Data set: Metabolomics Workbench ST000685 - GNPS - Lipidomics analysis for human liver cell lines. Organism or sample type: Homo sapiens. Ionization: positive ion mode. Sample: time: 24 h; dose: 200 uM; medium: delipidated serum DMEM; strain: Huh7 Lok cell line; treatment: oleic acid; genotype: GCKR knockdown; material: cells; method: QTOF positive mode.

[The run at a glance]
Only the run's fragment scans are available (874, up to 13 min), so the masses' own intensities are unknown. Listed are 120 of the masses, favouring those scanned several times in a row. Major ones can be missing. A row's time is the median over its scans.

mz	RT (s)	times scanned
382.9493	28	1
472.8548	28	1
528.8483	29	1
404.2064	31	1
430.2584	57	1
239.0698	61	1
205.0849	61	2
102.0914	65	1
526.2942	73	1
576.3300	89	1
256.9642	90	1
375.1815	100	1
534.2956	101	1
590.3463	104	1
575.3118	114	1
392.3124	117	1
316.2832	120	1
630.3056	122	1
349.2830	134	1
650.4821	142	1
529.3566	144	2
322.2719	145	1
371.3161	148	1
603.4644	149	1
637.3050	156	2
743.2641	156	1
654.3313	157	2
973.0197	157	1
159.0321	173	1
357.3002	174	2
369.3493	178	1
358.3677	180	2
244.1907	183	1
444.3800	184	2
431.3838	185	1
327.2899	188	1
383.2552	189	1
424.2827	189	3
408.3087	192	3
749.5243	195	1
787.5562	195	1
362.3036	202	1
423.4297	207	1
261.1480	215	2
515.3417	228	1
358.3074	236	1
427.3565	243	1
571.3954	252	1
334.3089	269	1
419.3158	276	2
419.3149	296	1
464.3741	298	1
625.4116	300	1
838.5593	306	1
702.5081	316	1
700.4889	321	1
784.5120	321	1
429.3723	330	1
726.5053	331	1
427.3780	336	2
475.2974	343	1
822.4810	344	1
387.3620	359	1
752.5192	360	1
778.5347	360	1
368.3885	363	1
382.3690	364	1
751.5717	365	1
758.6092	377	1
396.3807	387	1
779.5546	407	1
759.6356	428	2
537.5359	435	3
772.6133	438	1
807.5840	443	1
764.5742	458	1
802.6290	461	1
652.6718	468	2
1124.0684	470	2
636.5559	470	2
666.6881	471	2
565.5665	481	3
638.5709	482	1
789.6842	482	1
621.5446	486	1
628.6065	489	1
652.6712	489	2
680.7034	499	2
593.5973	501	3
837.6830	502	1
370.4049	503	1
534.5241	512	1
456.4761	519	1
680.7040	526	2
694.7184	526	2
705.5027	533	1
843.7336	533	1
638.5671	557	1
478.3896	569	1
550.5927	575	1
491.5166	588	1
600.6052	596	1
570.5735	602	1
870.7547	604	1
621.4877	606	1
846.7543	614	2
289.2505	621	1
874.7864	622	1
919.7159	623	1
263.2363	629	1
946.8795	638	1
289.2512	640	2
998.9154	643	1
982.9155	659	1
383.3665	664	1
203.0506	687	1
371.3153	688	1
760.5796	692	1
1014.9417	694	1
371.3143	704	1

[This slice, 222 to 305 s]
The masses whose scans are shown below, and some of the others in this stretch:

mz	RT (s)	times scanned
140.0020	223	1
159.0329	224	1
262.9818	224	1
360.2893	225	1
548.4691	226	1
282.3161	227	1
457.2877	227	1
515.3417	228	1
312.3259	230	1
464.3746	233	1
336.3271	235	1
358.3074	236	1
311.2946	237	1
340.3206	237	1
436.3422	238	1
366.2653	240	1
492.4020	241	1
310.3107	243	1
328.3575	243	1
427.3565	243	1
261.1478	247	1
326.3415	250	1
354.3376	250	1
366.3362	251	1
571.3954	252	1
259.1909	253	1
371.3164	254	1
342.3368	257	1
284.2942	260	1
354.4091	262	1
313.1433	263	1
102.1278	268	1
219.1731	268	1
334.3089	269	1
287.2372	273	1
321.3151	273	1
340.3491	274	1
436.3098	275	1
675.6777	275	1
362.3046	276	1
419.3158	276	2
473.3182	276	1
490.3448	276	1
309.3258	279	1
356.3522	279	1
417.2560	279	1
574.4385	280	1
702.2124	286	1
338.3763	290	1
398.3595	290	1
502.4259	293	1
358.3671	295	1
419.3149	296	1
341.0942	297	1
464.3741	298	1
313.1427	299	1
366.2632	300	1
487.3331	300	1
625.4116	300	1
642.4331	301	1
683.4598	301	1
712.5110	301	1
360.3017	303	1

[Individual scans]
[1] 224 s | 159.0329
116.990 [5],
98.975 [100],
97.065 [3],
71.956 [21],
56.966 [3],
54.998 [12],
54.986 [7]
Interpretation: Likely inorganic or metal-containing ion. Confidence 0.80.

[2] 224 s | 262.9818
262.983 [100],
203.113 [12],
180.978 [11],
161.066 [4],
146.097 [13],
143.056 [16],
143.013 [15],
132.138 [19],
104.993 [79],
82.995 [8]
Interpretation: No confident match or formula.

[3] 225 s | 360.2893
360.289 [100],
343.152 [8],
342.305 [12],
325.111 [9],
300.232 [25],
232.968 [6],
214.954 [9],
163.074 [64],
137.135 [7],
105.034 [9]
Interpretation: Best ion formula, uncertain: C23H38NO2+. Confidence 0.85.
Assigned peaks: 360.289 C23H38NO2+ (precursor); 300.232 C20H30NO+ (loss of C3H8O); 163.074 C10H11O2+; 105.034 C7H5O+

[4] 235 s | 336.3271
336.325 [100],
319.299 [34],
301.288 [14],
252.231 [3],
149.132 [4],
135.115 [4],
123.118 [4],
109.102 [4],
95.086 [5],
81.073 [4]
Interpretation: The ion is C22H42NO+. Confidence 0.97.
Assigned peaks: 336.325 C22H42NO+ (precursor); 319.299 C22H39O+ (loss of NH3); 301.288 C22H37+ (loss of H2O + NH3); 252.231 C16H30NO+ (loss of C6H12); 149.132 C11H17+; 123.118 C9H15+; 109.102 C8H13+; 95.086 C7H11+

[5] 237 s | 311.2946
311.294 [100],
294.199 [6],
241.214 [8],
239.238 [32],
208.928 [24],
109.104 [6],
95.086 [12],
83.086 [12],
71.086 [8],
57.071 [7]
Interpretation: The ion is C20H39O2+. Confidence 0.98.
Assigned peaks: 311.294 C20H39O2+ (precursor); 241.214 C15H29O2+ (loss of C5H10); 239.238 C16H31O+ (loss of C4H8O); 95.086 C7H11+; 83.086 C6H11+; 71.086 C5H11+; 57.071 C4H9+

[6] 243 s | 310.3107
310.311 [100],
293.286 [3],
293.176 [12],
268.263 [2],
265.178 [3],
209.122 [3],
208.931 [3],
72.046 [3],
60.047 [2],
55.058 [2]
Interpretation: Best ion formula, uncertain: C20H40NO+.

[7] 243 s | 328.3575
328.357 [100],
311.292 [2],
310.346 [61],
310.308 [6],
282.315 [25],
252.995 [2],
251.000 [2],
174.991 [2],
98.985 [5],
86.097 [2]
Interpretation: Ion C21H46NO+, likely [M+H]+ of C21H45NO; structure open. Confidence 0.98.
Assigned peaks: 328.357 C21H46NO+ (precursor); 310.346 C21H44N+ (loss of H2O); 282.315 C19H40N+ (loss of C2H6O)

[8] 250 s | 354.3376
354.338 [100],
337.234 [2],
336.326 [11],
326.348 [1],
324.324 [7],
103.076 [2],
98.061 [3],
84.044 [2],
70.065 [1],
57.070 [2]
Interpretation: The ion is C22H44NO2+. Confidence 0.97.
Assigned peaks: 354.338 C22H44NO2+ (precursor); 336.326 C22H42NO+ (loss of H2O); 324.324 C21H42NO+ (loss of CH2O); 103.076 C5H11O2+; 98.061 C5H8NO+; 84.044 C4H6NO+; 70.065 C4H8N+; 57.070 C4H9+

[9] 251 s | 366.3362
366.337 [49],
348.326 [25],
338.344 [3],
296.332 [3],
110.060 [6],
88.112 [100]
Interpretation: The ion is C23H44NO2+. Confidence 0.99.
Ranked candidates for C23H43NO2 [M+H]+: N-pentyl-11-[(2S,3R)-3-pentyloxiran-2-yl]undec-9-enamide, CCCCCNC(=O)CCCCCCCC=CCC1OC1CCCCC: 0.25; not listed: 0.75
Assigned peaks: 366.337 C23H44NO2+ (precursor); 348.326 C23H42NO+ (loss of H2O); 110.060 C6H8NO+; 88.112 C5H14N+

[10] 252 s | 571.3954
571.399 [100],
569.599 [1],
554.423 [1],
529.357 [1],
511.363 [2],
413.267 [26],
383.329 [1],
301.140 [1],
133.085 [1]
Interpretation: Best ion formula, uncertain: C33H56NaO6+. Confidence 0.59.
Ranked candidates for C33H56O6 [M+Na]+: CCCCCCCCC(=O)OC1CCC2(C)C(C1)CC(O)C1C2CC(O)C2(C)C(C(C)CCC(=O)O)CCC12: 0.41; not listed: 0.59
Assigned peaks: 571.399 C33H56NaO6+ (precursor); 413.267 C24H38NaO4+; 301.140 C16H22NaO4+

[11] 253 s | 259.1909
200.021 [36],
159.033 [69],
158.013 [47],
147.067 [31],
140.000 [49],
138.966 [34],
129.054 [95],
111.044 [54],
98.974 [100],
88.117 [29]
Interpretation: Ion C14H27O4+, likely [M+H]+ of C14H26O4; structure open.

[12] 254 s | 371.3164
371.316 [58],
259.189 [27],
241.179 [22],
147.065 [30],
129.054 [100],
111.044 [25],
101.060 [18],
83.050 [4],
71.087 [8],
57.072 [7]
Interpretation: Ion C22H43O4+, likely [M+H]+ of C22H42O4; structure open. Confidence 0.99.
Assigned peaks: 371.316 C22H43O4+ (precursor); 259.189 C14H27O4+; 241.179 C14H25O3+; 147.065 C6H11O4+; 129.054 C6H9O3+; 111.044 C6H7O2+; 101.060 C5H9O2+; 83.050 C5H7O+

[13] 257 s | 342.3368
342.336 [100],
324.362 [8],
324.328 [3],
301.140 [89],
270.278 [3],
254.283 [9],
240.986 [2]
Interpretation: Best ion formula, uncertain: C21H44NO2+.

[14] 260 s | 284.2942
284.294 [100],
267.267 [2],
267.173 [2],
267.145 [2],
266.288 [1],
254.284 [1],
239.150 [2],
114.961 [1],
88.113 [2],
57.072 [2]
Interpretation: Ion C18H38NO+, likely [M+H]+ of C18H37NO; structure open.

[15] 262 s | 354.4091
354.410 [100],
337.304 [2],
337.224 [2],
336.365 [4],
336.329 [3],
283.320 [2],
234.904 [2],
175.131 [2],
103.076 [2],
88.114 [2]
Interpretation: Best ion formula, uncertain: C24H52N+.

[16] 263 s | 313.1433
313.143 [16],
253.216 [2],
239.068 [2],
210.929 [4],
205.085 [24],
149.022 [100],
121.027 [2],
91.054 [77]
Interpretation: [M+H]+ of C19H20O4; a weak lead is Benzyl butyl phthalate, CCCCOC(=O)c1ccccc1C(=O)OCc1ccccc1 or something close to it. Confidence 0.51. Class: Benzene and substituted derivatives.
Assigned peaks: 313.143 C19H21O4+ (precursor); 205.085 C12H13O3+; 149.022 C8H5O3+; 91.054 C7H7+

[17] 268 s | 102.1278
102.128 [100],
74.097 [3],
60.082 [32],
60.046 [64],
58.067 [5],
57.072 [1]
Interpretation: Best ion formula, uncertain: C6H16N+.

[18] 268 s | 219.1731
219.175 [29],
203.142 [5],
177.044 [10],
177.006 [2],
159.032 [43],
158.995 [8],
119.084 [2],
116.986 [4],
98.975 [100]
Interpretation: Best ion formula, uncertain: C15H23O+. The call may need more than this one scan. Some main peaks are unassigned, so the spectrum may be mixed.

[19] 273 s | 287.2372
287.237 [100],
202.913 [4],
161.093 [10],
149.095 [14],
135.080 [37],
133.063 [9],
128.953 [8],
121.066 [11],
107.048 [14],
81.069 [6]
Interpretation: Best ion formula, uncertain: C20H31O+. A better scan would help confirm this. Confidence 0.82.
Ranked candidates for C20H30O [M+H]+: 14-Isopropylpodocarpa-8,11,13-trien-13-ol, CC(C)c1c(O)ccc2c1CCC1C(C)(C)CCCC21C: 0.09; 7-Hydroxyerogorgiaene, CC(C)=CCCC(C)C1CCC(C)c2cc(O)c(C)cc21: 0.07; 11-oxomiltiradiene, CC(C)C1=CC(=O)C2=C(CCC3C(C)(C)CCCC23C)C1: 0.05; not listed: 0.79
Assigned peaks: 287.237 C20H31O+ (precursor); 149.095 C10H13O+; 135.080 C9H11O+; 107.048 C7H7O+; 81.069 C6H9+

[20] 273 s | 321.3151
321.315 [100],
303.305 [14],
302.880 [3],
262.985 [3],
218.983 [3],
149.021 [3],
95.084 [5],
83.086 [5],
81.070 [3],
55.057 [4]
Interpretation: The ion is C22H41O+. Confidence 0.96.
Assigned peaks: 321.315 C22H41O+ (precursor); 303.305 C22H39+ (loss of H2O); 95.084 C7H11+; 83.086 C6H11+; 81.070 C6H9+

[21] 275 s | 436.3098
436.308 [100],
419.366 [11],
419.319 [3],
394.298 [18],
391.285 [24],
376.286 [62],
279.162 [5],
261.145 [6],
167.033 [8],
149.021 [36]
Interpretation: Mass differences fit C2H2O to 394.298, C2H4O2 to 376.286.

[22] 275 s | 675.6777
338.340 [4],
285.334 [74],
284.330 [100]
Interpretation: The ion is C44H87N2O2+. A better scan would help confirm this. Confidence 0.91.
Assigned peaks: 284.330 C19H42N+

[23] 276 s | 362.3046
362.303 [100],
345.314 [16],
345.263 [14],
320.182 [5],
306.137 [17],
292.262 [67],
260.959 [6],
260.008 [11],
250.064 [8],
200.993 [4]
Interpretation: Best ion formula, uncertain: C23H40NO2+. Confidence 0.66.
Assigned peaks: 362.303 C23H40NO2+ (precursor); 292.262 C19H34NO+ (loss of C4H6O)

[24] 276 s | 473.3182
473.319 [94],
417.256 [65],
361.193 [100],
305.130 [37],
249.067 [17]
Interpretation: Best ion formula, uncertain: C29H46O3P+. Confidence 0.72.
Assigned peaks: 473.319 C29H46O3P+ (precursor); 417.256 C25H38O3P+ (loss of C4H8); 361.193 C21H30O3P+; 305.130 C17H22O3P+; 249.067 C13H14O3P+

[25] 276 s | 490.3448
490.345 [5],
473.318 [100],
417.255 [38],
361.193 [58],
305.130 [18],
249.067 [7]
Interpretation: Best ion formula, uncertain: C29H49NO3P+. Confidence 0.78. Class: Benzene and substituted derivatives.
Assigned peaks: 490.345 C29H49NO3P+ (precursor); 473.318 C29H46O3P+ (loss of NH3); 417.255 C25H38O3P+ (loss of C4H11N); 361.193 C21H30O3P+; 305.130 C17H22O3P+; 249.067 C13H14O3P+

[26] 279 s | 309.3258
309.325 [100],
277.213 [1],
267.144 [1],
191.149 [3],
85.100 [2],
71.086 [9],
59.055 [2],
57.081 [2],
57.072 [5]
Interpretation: Best ion formula, uncertain: C20H41N2+. Confidence 0.50.
Assigned peaks: 309.325 C20H41N2+ (precursor); 85.100 C6H13+; 71.086 C5H11+

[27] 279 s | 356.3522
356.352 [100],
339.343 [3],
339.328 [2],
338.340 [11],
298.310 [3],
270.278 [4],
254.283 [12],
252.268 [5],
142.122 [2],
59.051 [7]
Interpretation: Ion C22H46NO2+, likely [M+H]+ of C22H45NO2; structure open. Confidence 0.93.
Assigned peaks: 356.352 C22H46NO2+ (precursor); 338.340 C22H44NO+ (loss of H2O); 298.310 C19H40NO+ (loss of C3H6O); 270.278 C17H36NO+ (loss of C5H10O); 254.283 C17H36N+; 252.268 C17H34N+; 142.122 C8H16NO+

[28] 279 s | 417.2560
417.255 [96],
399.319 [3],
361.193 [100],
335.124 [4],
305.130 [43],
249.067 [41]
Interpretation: Ion C25H38O3P+, likely [M+H]+ of C25H37O3P; structure open. Confidence 0.90. Class: Benzene and substituted derivatives.
Ranked candidates for C25H37O3P [M+H]+: CC(C)(C)c1ccc(OP(C)(=O)Oc2ccc(C(C)(C)C)cc2C(C)(C)C)cc1 (in silico): 0.08; Cc1ccc(OP(O)Oc2ccc(C(C)(C)C)cc2C(C)(C)C)c(C(C)(C)C)c1: 0.05; Cc1cc(C(C)(C)C)ccc1OP(O)Oc1ccc(C(C)(C)C)cc1C(C)(C)C: 0.04; not listed: 0.83
Assigned peaks: 417.255 C25H38O3P+ (precursor); 361.193 C21H30O3P+ (loss of C4H8); 305.130 C17H22O3P+; 249.067 C13H14O3P+

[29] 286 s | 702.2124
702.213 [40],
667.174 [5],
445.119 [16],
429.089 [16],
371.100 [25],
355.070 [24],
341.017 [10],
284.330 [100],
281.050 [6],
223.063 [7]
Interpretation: Likely siloxane background ion. A better scan would help confirm this. Confidence 0.93.

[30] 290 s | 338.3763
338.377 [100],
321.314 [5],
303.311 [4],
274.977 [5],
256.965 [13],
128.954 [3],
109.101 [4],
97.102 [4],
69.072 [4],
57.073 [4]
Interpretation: Small ions: 109.101 C8H13+, 97.102 C7H13+.

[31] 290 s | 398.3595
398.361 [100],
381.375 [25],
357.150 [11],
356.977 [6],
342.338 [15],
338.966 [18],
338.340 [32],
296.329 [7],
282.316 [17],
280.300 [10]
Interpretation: Unknown.

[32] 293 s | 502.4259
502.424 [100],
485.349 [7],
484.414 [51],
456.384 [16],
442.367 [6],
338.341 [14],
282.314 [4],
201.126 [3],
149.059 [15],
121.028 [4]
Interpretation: Best ion formula, uncertain: C32H56NO3+. Confidence 0.89.
Assigned peaks: 502.424 C32H56NO3+ (precursor); 484.414 C32H54NO2+ (loss of H2O); 456.384 C30H50NO2+ (loss of C2H6O); 442.367 C29H48NO2+ (loss of C3H8O); 338.341 C22H44NO+; 282.314 C19H40N+; 201.126 C14H17O+; 149.059 C9H9O2+; 121.028 C7H5O2+

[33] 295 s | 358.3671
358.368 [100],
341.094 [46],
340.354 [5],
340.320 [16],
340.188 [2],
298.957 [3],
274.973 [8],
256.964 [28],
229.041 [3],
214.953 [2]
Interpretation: Best ion formula, uncertain: C22H48NO2+.

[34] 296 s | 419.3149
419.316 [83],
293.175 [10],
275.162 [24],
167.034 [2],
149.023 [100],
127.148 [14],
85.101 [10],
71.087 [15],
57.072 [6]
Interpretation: The ion is C26H43O4+. Confidence 0.99. Class: Benzene and substituted derivatives.
Assigned peaks: 419.316 C26H43O4+ (precursor); 293.175 C17H25O4+; 275.162 C17H23O3+; 149.023 C8H5O3+; 127.148 C9H19+; 85.101 C6H13+

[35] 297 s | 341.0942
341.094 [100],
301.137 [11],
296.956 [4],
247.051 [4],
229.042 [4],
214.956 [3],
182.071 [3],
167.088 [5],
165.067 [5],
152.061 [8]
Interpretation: Ion C19H18O4P+, likely [M+H]+ of C19H17O4P; structure open.

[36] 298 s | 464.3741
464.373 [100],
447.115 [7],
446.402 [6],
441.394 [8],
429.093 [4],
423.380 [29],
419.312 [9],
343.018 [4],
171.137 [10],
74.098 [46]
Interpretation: Best ion formula, uncertain: C28H50NO4+. The call may need more than this one scan.

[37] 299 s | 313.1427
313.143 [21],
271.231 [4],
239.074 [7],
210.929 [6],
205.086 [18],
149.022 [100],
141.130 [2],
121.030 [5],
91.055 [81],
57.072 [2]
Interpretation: [M+H]+ of C19H20O4; a weak lead is Benzyl butyl phthalate, CCCCOC(=O)c1ccccc1C(=O)OCc1ccccc1 or something close to it. Confidence 0.50. Class: Benzene and substituted derivatives.
Assigned peaks: 313.143 C19H21O4+ (precursor); 205.086 C12H13O3+; 149.022 C8H5O3+; 91.055 C7H7+

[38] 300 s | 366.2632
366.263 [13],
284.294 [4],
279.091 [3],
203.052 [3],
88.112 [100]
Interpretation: Best ion formula, uncertain: C21H36NO4+. A better scan would help confirm this. Confidence 0.67.
Assigned peaks: 366.263 C21H36NO4+ (precursor); 88.112 C5H14N+

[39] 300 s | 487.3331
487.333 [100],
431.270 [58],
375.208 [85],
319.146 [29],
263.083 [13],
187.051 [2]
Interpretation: Ion C30H48O3P+, likely [M+H]+ of C30H47O3P; structure open. Confidence 0.98. Class: Benzene and substituted derivatives.
Ranked candidates for C30H47O3P [M+H]+: CCP(=O)(Oc1ccc(C(C)(C)C)cc1C(C)(C)C)Oc1ccc(C(C)(C)C)cc1C(C)(C)C (in silico): 0.08; bis(2,4-ditert-butyl-6-methylphenyl) hydrogen phosphite, Cc1cc(C(C)(C)C)cc(C(C)(C)C)c1OP(O)Oc1c(C)cc(C(C)(C)C)cc1C(C)(C)C: 0.06; bis(2,4-ditert-butylphenyl) ethyl phosphite, CCOP(Oc1ccc(C(C)(C)C)cc1C(C)(C)C)Oc1ccc(C(C)(C)C)cc1C(C)(C)C: 0.04; bis(2,6-ditert-butyl-4-methylphenyl) hydrogen phosphite, Cc1cc(C(C)(C)C)c(OP(O)Oc2c(C(C)(C)C)cc(C)cc2C(C)(C)C)c(C(C)(C)C)c1: 0.04; not listed: 0.78
Assigned peaks: 487.333 C30H48O3P+ (precursor); 431.270 C26H40O3P+ (loss of C4H8); 375.208 C22H32O3P+; 319.146 C18H24O3P+; 263.083 C14H16O3P+

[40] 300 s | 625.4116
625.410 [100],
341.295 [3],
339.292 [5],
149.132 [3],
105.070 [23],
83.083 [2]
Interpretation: Small ions: 149.132 C11H17+, 105.070 C8H9+.

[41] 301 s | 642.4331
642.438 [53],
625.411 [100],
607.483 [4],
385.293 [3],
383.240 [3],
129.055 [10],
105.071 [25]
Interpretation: Best ion formula, uncertain: C38H60NO7+. Confidence 0.51.
Ranked candidates for C38H56O7 [M+NH4]+: CCCCCCCCCCCCCCCC(=O)OCC(O)C1OC(c2ccc(C)cc2)OC2COC(c3ccc(C)cc3)OC21 (in silico): 0.10; not listed: 0.90
Assigned peaks: 642.438 C38H60NO7+ (precursor); 625.411 C38H57O7+ (loss of NH3); 129.055 C6H9O3+

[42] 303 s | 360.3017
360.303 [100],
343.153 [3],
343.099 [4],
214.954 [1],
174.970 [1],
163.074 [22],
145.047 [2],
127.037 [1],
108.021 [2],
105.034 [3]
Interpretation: Tentative formulas, best first: C22H38N3O+ 0.37.

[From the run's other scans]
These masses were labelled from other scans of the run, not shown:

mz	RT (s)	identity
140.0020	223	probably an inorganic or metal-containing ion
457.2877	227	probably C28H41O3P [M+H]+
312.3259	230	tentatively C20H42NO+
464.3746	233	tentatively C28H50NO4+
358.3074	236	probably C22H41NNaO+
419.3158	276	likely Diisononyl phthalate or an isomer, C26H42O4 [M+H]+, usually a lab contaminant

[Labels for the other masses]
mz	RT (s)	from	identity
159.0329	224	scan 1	probably an inorganic or metal-containing ion
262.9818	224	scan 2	no label
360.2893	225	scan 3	tentatively C23H38NO2+
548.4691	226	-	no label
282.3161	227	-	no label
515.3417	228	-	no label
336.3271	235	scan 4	C22H42NO+
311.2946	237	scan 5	C20H39O2+
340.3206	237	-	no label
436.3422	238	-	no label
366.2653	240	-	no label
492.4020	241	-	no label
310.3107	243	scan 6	tentatively C20H40NO+
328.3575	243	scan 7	probably C21H45NO [M+H]+
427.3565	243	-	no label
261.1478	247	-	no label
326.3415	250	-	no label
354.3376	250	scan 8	C22H44NO2+
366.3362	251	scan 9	C23H44NO2+
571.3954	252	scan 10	tentatively C33H56NaO6+
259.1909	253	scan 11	probably C14H26O4 [M+H]+
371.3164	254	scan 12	probably C22H42O4 [M+H]+
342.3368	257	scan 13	tentatively C21H44NO2+
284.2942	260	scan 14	probably C18H37NO [M+H]+
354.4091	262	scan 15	tentatively C24H52N+
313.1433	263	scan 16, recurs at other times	tentatively Benzyl butyl phthalate or an isomer, C19H20O4 [M+H]+, usually a lab contaminant (perhaps background, or a peak's tail)
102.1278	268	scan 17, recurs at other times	tentatively C6H16N+ (perhaps background, or a peak's tail)
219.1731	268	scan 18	tentatively C15H23O+ (the spectrum may be mixed)
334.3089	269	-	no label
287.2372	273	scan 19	tentatively C20H31O+
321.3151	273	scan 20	C22H41O+
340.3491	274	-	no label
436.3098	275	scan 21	no label
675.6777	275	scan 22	probably C44H87N2O2+
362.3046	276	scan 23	tentatively C23H40NO2+
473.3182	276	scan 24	tentatively C29H46O3P+
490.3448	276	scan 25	tentatively C29H49NO3P+
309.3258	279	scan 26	tentatively C20H41N2+
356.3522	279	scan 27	probably C22H45NO2 [M+H]+
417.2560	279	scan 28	probably C25H37O3P [M+H]+
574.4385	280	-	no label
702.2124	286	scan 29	probably a siloxane background ion
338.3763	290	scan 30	no label
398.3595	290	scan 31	no label
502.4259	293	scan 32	tentatively C32H56NO3+
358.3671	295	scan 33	tentatively C22H48NO2+
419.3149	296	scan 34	C26H43O4+
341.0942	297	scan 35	probably C19H17O4P [M+H]+
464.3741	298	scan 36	tentatively C28H50NO4+
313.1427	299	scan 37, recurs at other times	tentatively Benzyl butyl phthalate or an isomer, C19H20O4 [M+H]+, usually a lab contaminant (perhaps background, or a peak's tail)
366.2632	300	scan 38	tentatively C21H36NO4+
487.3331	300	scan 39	probably C30H47O3P [M+H]+
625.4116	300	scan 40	no label
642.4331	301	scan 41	tentatively C38H60NO7+
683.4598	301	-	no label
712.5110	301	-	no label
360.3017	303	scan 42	no label